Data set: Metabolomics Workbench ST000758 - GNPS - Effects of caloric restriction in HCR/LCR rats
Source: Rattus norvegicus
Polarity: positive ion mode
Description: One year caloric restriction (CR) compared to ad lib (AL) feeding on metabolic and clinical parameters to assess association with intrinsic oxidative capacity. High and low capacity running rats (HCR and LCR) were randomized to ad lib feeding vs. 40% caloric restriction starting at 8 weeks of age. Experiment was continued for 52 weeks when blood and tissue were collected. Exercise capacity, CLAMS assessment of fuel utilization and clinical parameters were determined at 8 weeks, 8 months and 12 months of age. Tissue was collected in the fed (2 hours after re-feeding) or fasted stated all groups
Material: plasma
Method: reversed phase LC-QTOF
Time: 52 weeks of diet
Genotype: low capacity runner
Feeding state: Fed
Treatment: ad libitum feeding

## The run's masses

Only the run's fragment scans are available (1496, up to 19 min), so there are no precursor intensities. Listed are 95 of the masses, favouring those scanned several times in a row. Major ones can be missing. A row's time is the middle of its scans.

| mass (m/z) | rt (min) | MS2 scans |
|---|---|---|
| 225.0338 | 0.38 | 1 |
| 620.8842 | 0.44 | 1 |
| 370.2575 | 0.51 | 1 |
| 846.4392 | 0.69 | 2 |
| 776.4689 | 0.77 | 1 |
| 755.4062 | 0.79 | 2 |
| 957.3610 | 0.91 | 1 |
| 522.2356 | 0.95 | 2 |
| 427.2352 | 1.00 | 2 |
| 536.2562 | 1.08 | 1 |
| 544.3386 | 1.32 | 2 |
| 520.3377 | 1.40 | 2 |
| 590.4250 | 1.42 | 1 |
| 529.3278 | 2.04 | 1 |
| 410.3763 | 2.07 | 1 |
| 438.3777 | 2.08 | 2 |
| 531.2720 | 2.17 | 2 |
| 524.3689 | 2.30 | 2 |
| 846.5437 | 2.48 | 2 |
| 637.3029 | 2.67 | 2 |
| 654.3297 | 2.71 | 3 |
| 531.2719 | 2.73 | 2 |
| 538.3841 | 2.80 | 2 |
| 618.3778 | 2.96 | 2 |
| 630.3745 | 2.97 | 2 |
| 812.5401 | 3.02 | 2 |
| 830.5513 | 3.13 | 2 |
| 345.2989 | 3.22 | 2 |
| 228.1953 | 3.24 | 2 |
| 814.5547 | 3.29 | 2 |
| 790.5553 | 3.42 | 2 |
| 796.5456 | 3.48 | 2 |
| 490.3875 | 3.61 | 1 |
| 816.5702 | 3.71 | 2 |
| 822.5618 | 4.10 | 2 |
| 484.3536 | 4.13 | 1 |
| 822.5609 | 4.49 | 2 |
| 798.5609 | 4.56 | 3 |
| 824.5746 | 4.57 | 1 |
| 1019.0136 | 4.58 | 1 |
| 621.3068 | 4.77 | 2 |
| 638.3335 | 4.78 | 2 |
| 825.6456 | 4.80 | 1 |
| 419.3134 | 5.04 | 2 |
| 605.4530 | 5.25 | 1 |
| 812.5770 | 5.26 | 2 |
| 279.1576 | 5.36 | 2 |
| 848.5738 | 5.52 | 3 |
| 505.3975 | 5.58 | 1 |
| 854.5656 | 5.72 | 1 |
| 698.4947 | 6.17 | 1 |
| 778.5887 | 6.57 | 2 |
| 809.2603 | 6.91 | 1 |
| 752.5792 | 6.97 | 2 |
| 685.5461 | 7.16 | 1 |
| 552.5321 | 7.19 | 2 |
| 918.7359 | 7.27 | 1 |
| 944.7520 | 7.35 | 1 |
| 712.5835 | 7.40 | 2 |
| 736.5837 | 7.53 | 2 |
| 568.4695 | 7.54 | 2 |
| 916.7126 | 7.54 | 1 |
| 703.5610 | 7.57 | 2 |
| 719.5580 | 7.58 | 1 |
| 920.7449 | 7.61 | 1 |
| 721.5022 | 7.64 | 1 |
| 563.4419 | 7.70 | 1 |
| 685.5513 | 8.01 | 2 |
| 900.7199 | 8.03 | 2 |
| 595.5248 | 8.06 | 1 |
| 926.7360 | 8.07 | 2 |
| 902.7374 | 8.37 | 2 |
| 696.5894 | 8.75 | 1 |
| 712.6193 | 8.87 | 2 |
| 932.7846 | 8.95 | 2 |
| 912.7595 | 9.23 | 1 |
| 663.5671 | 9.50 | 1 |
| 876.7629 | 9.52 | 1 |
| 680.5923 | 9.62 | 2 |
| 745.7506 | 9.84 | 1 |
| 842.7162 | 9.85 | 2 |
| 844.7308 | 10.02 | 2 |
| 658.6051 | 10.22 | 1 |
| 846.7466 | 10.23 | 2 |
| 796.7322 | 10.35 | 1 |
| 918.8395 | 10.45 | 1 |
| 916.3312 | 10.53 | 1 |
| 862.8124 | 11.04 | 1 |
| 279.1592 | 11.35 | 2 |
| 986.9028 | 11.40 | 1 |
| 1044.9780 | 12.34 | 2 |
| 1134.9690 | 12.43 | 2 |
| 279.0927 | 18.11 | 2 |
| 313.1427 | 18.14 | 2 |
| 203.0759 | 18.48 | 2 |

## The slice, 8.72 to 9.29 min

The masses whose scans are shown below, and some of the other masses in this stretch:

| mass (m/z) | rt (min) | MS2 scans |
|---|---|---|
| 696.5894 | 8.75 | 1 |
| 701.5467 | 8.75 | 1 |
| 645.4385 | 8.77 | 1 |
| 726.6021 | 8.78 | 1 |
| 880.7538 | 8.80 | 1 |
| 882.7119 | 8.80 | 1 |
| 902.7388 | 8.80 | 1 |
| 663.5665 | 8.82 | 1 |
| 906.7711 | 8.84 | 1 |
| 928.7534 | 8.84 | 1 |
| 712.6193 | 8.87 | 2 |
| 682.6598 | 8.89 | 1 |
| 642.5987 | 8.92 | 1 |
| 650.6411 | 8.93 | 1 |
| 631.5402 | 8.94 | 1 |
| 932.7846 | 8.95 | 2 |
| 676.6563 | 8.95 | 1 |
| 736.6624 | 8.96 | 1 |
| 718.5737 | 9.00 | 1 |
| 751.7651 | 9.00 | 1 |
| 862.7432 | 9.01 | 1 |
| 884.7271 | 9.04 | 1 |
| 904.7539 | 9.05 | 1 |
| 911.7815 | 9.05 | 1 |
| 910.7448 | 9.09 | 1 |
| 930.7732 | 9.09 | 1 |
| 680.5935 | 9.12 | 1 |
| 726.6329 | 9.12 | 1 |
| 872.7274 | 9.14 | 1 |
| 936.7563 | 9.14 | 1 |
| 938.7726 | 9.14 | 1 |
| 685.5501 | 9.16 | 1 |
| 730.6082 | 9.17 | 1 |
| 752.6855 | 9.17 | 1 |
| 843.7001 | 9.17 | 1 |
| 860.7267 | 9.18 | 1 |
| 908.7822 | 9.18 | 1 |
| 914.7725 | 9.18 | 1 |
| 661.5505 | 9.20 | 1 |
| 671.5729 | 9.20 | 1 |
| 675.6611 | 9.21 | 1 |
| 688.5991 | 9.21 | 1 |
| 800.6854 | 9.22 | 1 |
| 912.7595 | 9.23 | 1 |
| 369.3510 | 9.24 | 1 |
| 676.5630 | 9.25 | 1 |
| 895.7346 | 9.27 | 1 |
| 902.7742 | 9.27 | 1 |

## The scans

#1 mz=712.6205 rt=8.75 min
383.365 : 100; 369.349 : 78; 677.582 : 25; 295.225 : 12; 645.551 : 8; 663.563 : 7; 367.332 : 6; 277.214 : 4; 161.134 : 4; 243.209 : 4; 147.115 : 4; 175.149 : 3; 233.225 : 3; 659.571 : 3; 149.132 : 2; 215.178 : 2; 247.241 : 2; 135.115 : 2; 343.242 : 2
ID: Ion formula probably C46H82NO4+. Confidence 0.65.
Candidates for C46H78O4 [M+NH4]+, with the chance of each:
- CCCCCCCCC=CCCCCCCCC(=O)OC(=O)OC1CCC2(C)C(=CCC3C2CCC2(C)C(C(C)CCCC(C)C)CCC32)C1: 0.26
- CCCCCC=CC=CC(CCCCCCCC(=O)OC1CCC2(C)C(=CCC3C2CCC2(C)C(C(C)CCC(C)C(C)C)CCC32)C1)OO (in silico): 0.04
- something else: 0.70
Fragment ions:
- 277.214: C18H29O2+
- 295.225: C18H31O3+
- 369.349: C27H45+
- 383.365: C28H47+
- 677.582: C46H77O3+

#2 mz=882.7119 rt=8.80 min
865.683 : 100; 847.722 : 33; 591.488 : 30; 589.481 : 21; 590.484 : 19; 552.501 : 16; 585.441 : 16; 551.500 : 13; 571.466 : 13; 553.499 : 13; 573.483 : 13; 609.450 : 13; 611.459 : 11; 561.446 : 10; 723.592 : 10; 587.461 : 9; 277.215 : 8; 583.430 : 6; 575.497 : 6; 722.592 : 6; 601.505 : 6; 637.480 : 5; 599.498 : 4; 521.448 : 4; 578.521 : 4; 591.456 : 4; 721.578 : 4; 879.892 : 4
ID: Composition C53H97NNaO7+; not identified further. This ion alone may not settle the call. Confidence 0.92.
Fragment ions:
- 561.446: C33H62NaO5+
- 571.466: C35H64NaO4+
- 573.483: C35H66NaO4+
- 575.497: C35H68NaO4+
- 583.430: C35H60NaO5+
- 587.461: C35H64NaO5+
- 599.498: C37H68NaO4+
- 601.505: C35H69O7+
- 609.450: C37H62NaO5+
- 637.480: C39H66NaO5+
- 723.592: C45H80NaO5+
- 865.683: C53H94NaO7+

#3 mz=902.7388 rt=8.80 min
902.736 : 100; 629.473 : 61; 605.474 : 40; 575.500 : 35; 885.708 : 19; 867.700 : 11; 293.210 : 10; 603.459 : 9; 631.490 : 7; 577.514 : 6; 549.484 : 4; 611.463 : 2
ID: Composition C55H100NO8+; not identified further. Confidence 0.99.
Fragment ions:
- 293.210: C18H29O3+
- 549.484: C35H65O4+
- 575.500: C37H67O4+
- 603.459: C37H63O6+
- 605.474: C37H65O6+
- 629.473: C39H65O6+
- 631.490: C39H67O6+
- 867.700: C55H95O7+
- 902.736: precursor

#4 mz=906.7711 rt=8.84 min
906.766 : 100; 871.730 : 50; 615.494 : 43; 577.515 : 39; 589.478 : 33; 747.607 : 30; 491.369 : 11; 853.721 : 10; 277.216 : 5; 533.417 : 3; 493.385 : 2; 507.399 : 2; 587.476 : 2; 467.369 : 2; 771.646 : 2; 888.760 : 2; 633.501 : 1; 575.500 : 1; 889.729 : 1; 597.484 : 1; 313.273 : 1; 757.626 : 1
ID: Level 4: C55H104NO8+.
Fragment ions:
- 277.216: C18H29O2+
- 533.417: C33H57O5+
- 577.515: C37H69O4+
- 589.478: C37H65O5+
- 747.607: C46H83O7+
- 853.721: C55H97O6+
- 906.766: precursor

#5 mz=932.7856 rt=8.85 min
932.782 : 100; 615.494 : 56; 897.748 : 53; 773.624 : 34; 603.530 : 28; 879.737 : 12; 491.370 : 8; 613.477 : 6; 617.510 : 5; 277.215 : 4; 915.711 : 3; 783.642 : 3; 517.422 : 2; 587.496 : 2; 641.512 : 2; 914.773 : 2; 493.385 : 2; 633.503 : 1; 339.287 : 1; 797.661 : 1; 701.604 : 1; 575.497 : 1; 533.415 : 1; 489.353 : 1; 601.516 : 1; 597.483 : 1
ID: Level 3: C57H102O8 | [M+NH4]+ | TG 54:4;O2 or isomer. Only the total of carbons and double bonds is known.
Fragment ions:
- 277.215: C18H29O2+
- 603.530: C39H71O4+
- 615.494: C39H67O5+
- 932.782: precursor

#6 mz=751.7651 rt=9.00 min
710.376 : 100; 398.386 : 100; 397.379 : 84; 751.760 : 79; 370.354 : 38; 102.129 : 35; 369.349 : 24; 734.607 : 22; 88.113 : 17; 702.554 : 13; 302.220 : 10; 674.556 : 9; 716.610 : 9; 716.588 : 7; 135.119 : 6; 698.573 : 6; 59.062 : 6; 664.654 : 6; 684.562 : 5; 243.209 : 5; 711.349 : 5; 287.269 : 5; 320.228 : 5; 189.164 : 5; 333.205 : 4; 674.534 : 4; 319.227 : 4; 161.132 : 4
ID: Fragments with one fitting formula: 102.129 C6H16N+, 88.113 C5H14N+.

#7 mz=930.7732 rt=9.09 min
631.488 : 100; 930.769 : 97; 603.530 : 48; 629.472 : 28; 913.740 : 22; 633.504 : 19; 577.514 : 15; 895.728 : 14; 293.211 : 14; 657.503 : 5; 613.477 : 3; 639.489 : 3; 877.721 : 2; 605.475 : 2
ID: Composition C57H104NO8+; not identified further. Confidence 0.94. Likely class: Glycerolipids.
Fragment ions:
- 293.211: C18H29O3+
- 577.514: C37H69O4+
- 603.530: C39H71O4+
- 629.472: C39H65O6+
- 631.488: C39H67O6+
- 633.504: C39H69O6+
- 930.769: precursor

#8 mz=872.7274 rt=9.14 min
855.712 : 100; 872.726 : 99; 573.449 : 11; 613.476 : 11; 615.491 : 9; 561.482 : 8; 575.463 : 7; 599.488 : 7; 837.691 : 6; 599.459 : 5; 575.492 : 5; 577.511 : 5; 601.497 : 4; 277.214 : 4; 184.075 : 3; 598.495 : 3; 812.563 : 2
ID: Likely formula C54H94O7 ([M+NH4]+, ion C54H98NO7+). Confidence 0.90. Likely class: Glycerolipids.
Fragment ions:
- 573.449: C36H61O5+
- 575.463: C36H63O5+
- 599.488: C35H67O7+
- 837.691: C54H93O6+
- 855.712: C54H95O7+
- 872.726: precursor

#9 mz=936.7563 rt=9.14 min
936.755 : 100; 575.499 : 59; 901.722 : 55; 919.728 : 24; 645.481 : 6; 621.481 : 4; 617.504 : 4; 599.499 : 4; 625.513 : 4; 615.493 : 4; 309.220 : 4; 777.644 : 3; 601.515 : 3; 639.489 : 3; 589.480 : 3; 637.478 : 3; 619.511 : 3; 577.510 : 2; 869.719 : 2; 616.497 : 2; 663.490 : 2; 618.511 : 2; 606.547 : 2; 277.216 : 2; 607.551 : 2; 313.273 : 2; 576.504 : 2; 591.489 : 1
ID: Composition C57H103NNaO7+; not identified further. This ion alone may not settle the call. Confidence 0.93.
Fragment ions:
- 619.511: C40H68NaO3+
- 621.481: C39H66NaO4+
- 625.513: C39H70NaO4+
- 637.478: C39H66NaO5+
- 936.755: precursor

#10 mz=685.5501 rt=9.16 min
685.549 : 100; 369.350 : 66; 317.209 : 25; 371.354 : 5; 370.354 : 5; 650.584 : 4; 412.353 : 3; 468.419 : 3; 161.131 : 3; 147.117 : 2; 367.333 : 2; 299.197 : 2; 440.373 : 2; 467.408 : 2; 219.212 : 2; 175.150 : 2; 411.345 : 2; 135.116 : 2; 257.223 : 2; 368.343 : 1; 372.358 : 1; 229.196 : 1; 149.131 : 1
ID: [M+Na]+ of C45H74O3; a weak lead is CCCc1oc(CCCCCCCCC(=O)OC2CCC3(C)C(=CCC4C3CCC3(C)C(C(C)CCCC(C)C)CCC43)C2)c(C)c1C or something close to it. Confidence 0.52. Likely class: Steroids and steroid derivatives. This ion alone may not settle the call.

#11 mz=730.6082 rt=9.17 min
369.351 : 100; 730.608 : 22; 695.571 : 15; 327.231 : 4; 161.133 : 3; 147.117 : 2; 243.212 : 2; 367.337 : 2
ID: Probably CE 22:6;O, C49H76O3, as [M+NH4]+. Confidence 0.85.
Fragment ions:
- 369.351: C27H45+
- 695.571: C49H75O2+
- 730.608: precursor

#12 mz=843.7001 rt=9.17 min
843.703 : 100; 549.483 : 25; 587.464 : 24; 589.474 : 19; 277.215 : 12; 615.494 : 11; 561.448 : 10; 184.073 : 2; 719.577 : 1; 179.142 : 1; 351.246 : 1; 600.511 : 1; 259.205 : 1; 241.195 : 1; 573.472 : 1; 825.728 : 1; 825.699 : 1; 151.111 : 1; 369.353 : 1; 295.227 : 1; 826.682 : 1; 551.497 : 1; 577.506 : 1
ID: Composition C53H95O7+; not identified further. This ion alone may not settle the call. Confidence 0.93.
Fragment ions:
- 277.215: C18H29O2+
- 561.448: C35H61O5+
- 587.464: C37H63O5+
- 615.494: C39H67O5+
- 719.577: C44H79O7+
- 843.703: precursor

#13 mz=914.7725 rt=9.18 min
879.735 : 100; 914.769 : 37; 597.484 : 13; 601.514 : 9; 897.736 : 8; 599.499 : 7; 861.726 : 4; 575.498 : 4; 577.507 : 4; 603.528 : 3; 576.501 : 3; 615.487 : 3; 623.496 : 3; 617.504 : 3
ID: Composition C57H104NO7+; not identified further.

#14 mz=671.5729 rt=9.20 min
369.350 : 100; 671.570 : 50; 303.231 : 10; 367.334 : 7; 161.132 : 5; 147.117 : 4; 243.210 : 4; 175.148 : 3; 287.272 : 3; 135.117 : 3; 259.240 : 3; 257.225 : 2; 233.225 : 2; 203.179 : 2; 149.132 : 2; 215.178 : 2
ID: Candidate ion formulas, none certain: C47H75O2+ 0.52; C40H79O7+ 0.09. The first would be C47H74O2 as [M+H]+. Under C47H75O2+: assigned ions: 369.350 C27H45+, 367.334 C27H43+, 303.231 C20H31O2+, 161.132 C12H17+, 147.117 C11H15+.

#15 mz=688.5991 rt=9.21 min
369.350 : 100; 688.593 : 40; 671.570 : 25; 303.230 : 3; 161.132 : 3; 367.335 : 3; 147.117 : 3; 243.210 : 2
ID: Level 3: CE 20:5 | C47H74O2 | [M+NH4]+.
Fragment ions:
- 369.350: C27H45+
- 671.570: C47H75O2+

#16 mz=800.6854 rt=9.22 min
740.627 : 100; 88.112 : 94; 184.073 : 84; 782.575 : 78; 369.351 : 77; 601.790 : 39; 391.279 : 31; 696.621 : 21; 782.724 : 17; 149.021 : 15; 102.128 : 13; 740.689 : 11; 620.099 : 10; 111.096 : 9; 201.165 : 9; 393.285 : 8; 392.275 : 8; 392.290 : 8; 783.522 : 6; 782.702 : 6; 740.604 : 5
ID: Fragments with one fitting formula: 102.128 C6H16N+, 88.112 C5H14N+.

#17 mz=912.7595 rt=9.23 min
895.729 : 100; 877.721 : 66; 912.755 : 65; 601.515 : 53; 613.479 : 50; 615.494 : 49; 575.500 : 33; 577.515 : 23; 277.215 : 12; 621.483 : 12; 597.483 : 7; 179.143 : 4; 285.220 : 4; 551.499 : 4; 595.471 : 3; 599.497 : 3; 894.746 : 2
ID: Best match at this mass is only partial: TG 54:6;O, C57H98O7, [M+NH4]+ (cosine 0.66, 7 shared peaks). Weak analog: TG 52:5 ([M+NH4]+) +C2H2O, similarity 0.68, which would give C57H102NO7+.

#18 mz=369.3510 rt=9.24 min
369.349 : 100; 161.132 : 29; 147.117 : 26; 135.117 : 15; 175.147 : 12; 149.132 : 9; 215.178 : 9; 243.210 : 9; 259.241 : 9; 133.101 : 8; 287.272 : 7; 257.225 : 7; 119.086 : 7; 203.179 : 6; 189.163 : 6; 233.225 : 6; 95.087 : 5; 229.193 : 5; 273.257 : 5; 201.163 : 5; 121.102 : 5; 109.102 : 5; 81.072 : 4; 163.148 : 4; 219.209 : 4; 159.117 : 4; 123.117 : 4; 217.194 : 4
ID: Composition C27H45+; not identified further. Confidence 1.00. Likely class: Steroids and steroid derivatives.
Fragment ions:
- 95.087: C7H11+
- 109.102: C8H13+
- 119.086: C9H11+
- 121.102: C9H13+
- 123.117: C9H15+
- 133.101: C10H13+
- 135.117: C10H15+
- 147.117: C11H15+
- 149.132: C11H17+
- 159.117: C12H15+
- 161.132: C12H17+
- 163.148: C12H19+
- 175.147: C13H19+
- 189.163: C14H21+
- 201.163: C15H21+
- 203.179: C15H23+
- 215.178: C16H23+
- 217.194: C16H25+
- 219.209: C16H27+
- 229.193: C17H25+
- 233.225: C17H29+
- 243.210: C18H27+
- 257.225: C19H29+
- 259.241: C19H31+
- 273.257: C20H33+
- 287.272: C21H35+
- 369.349: precursor

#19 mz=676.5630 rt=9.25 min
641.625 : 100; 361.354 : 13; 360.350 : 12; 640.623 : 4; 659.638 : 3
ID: Composition C43H75NNaO3+; not identified further. This ion alone may not settle the call. Much of the strong signal is not assigned to this ion.

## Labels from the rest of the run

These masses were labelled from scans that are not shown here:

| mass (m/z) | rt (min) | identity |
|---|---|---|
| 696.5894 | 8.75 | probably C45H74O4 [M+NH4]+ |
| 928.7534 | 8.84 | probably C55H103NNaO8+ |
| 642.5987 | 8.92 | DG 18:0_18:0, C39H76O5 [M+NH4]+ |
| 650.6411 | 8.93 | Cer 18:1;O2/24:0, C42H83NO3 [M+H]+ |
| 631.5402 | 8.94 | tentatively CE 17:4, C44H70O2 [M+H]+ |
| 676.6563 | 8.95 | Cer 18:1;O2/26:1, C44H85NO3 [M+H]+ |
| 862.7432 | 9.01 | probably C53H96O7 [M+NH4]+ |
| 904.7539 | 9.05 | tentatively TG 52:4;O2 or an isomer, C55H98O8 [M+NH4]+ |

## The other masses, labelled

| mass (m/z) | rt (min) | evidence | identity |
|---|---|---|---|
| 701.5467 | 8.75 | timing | probably [M+Na]+ of the molecule that gives 696.5894 (C45H74O4) |
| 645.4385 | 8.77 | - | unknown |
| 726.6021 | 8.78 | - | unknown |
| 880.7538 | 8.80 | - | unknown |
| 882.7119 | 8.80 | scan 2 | probably C53H97NNaO7+ |
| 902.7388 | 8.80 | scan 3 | C55H100NO8+ |
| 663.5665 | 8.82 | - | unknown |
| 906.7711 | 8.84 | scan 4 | C55H104NO8+ |
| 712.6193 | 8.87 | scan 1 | tentatively C46H82NO4+ |
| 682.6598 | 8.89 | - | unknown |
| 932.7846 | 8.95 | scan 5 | tentatively TG 54:4;O2 or an isomer, C57H102O8 [M+NH4]+ |
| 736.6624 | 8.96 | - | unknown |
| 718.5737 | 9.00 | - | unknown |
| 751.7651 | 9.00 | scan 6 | unknown |
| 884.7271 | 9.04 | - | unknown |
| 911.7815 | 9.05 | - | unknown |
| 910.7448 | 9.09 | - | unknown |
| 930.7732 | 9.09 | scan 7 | C57H104NO8+ |
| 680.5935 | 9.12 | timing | probably [M+NH4]+ of the molecule that gives 685.5501 (C45H74O3) |
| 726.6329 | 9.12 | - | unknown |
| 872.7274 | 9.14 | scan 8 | probably C54H94O7 [M+NH4]+ |
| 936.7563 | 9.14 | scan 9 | probably C57H103NNaO7+ |
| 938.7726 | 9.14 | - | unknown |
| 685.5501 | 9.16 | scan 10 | tentatively CCCc1oc(CCCCCCCCC(=O)OC2CCC3(C)C(=CCC4C3CCC3(C)C(C(C)CCCC(C)C)CCC43)C2)c(C)c1C or an isomer, C45H74O3 [M+Na]+ |
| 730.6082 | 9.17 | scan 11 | likely CE 22:6;O, C49H76O3 [M+NH4]+ |
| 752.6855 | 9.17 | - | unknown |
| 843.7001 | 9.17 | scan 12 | probably C53H95O7+ |
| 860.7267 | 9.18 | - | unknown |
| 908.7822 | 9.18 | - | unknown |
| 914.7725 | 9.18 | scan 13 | probably C57H104NO7+ |
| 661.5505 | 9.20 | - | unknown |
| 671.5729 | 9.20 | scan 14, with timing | probably [M+H]+ of the molecule that gives 688.5991 (CE 20:5) |
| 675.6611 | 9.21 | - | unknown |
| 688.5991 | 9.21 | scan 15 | CE 20:5, C47H74O2 [M+NH4]+ |
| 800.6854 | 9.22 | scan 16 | unknown |
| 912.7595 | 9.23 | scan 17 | unknown |
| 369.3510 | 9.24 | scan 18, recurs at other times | C27H45+ (perhaps background, or a peak's tail) |
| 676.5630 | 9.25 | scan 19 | probably C43H75NNaO3+ (the spectrum may be mixed) |
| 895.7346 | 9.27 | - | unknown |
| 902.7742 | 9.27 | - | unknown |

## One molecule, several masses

- At 8.75 min, 2 masses probably come from one molecule, C45H74O4: 696.5894 [M+NH4]+ and 701.5467 [M+Na]+.
- At 9.16 min, 2 masses probably come from one molecule, tentatively CCCc1oc(CCCCCCCCC(=O)OC2CCC3(C)C(=CCC4C3CCC3(C)C(C(C)CCCC(C)C)CCC43)C2)c(C)c1C or an isomer (C45H74O3): 685.5501 [M+Na]+ and 680.5935 [M+NH4]+.
- At 9.21 min, 2 masses probably come from one molecule, CE 20:5 (C47H74O2): 688.5991 [M+NH4]+ and 671.5729 [M+H]+.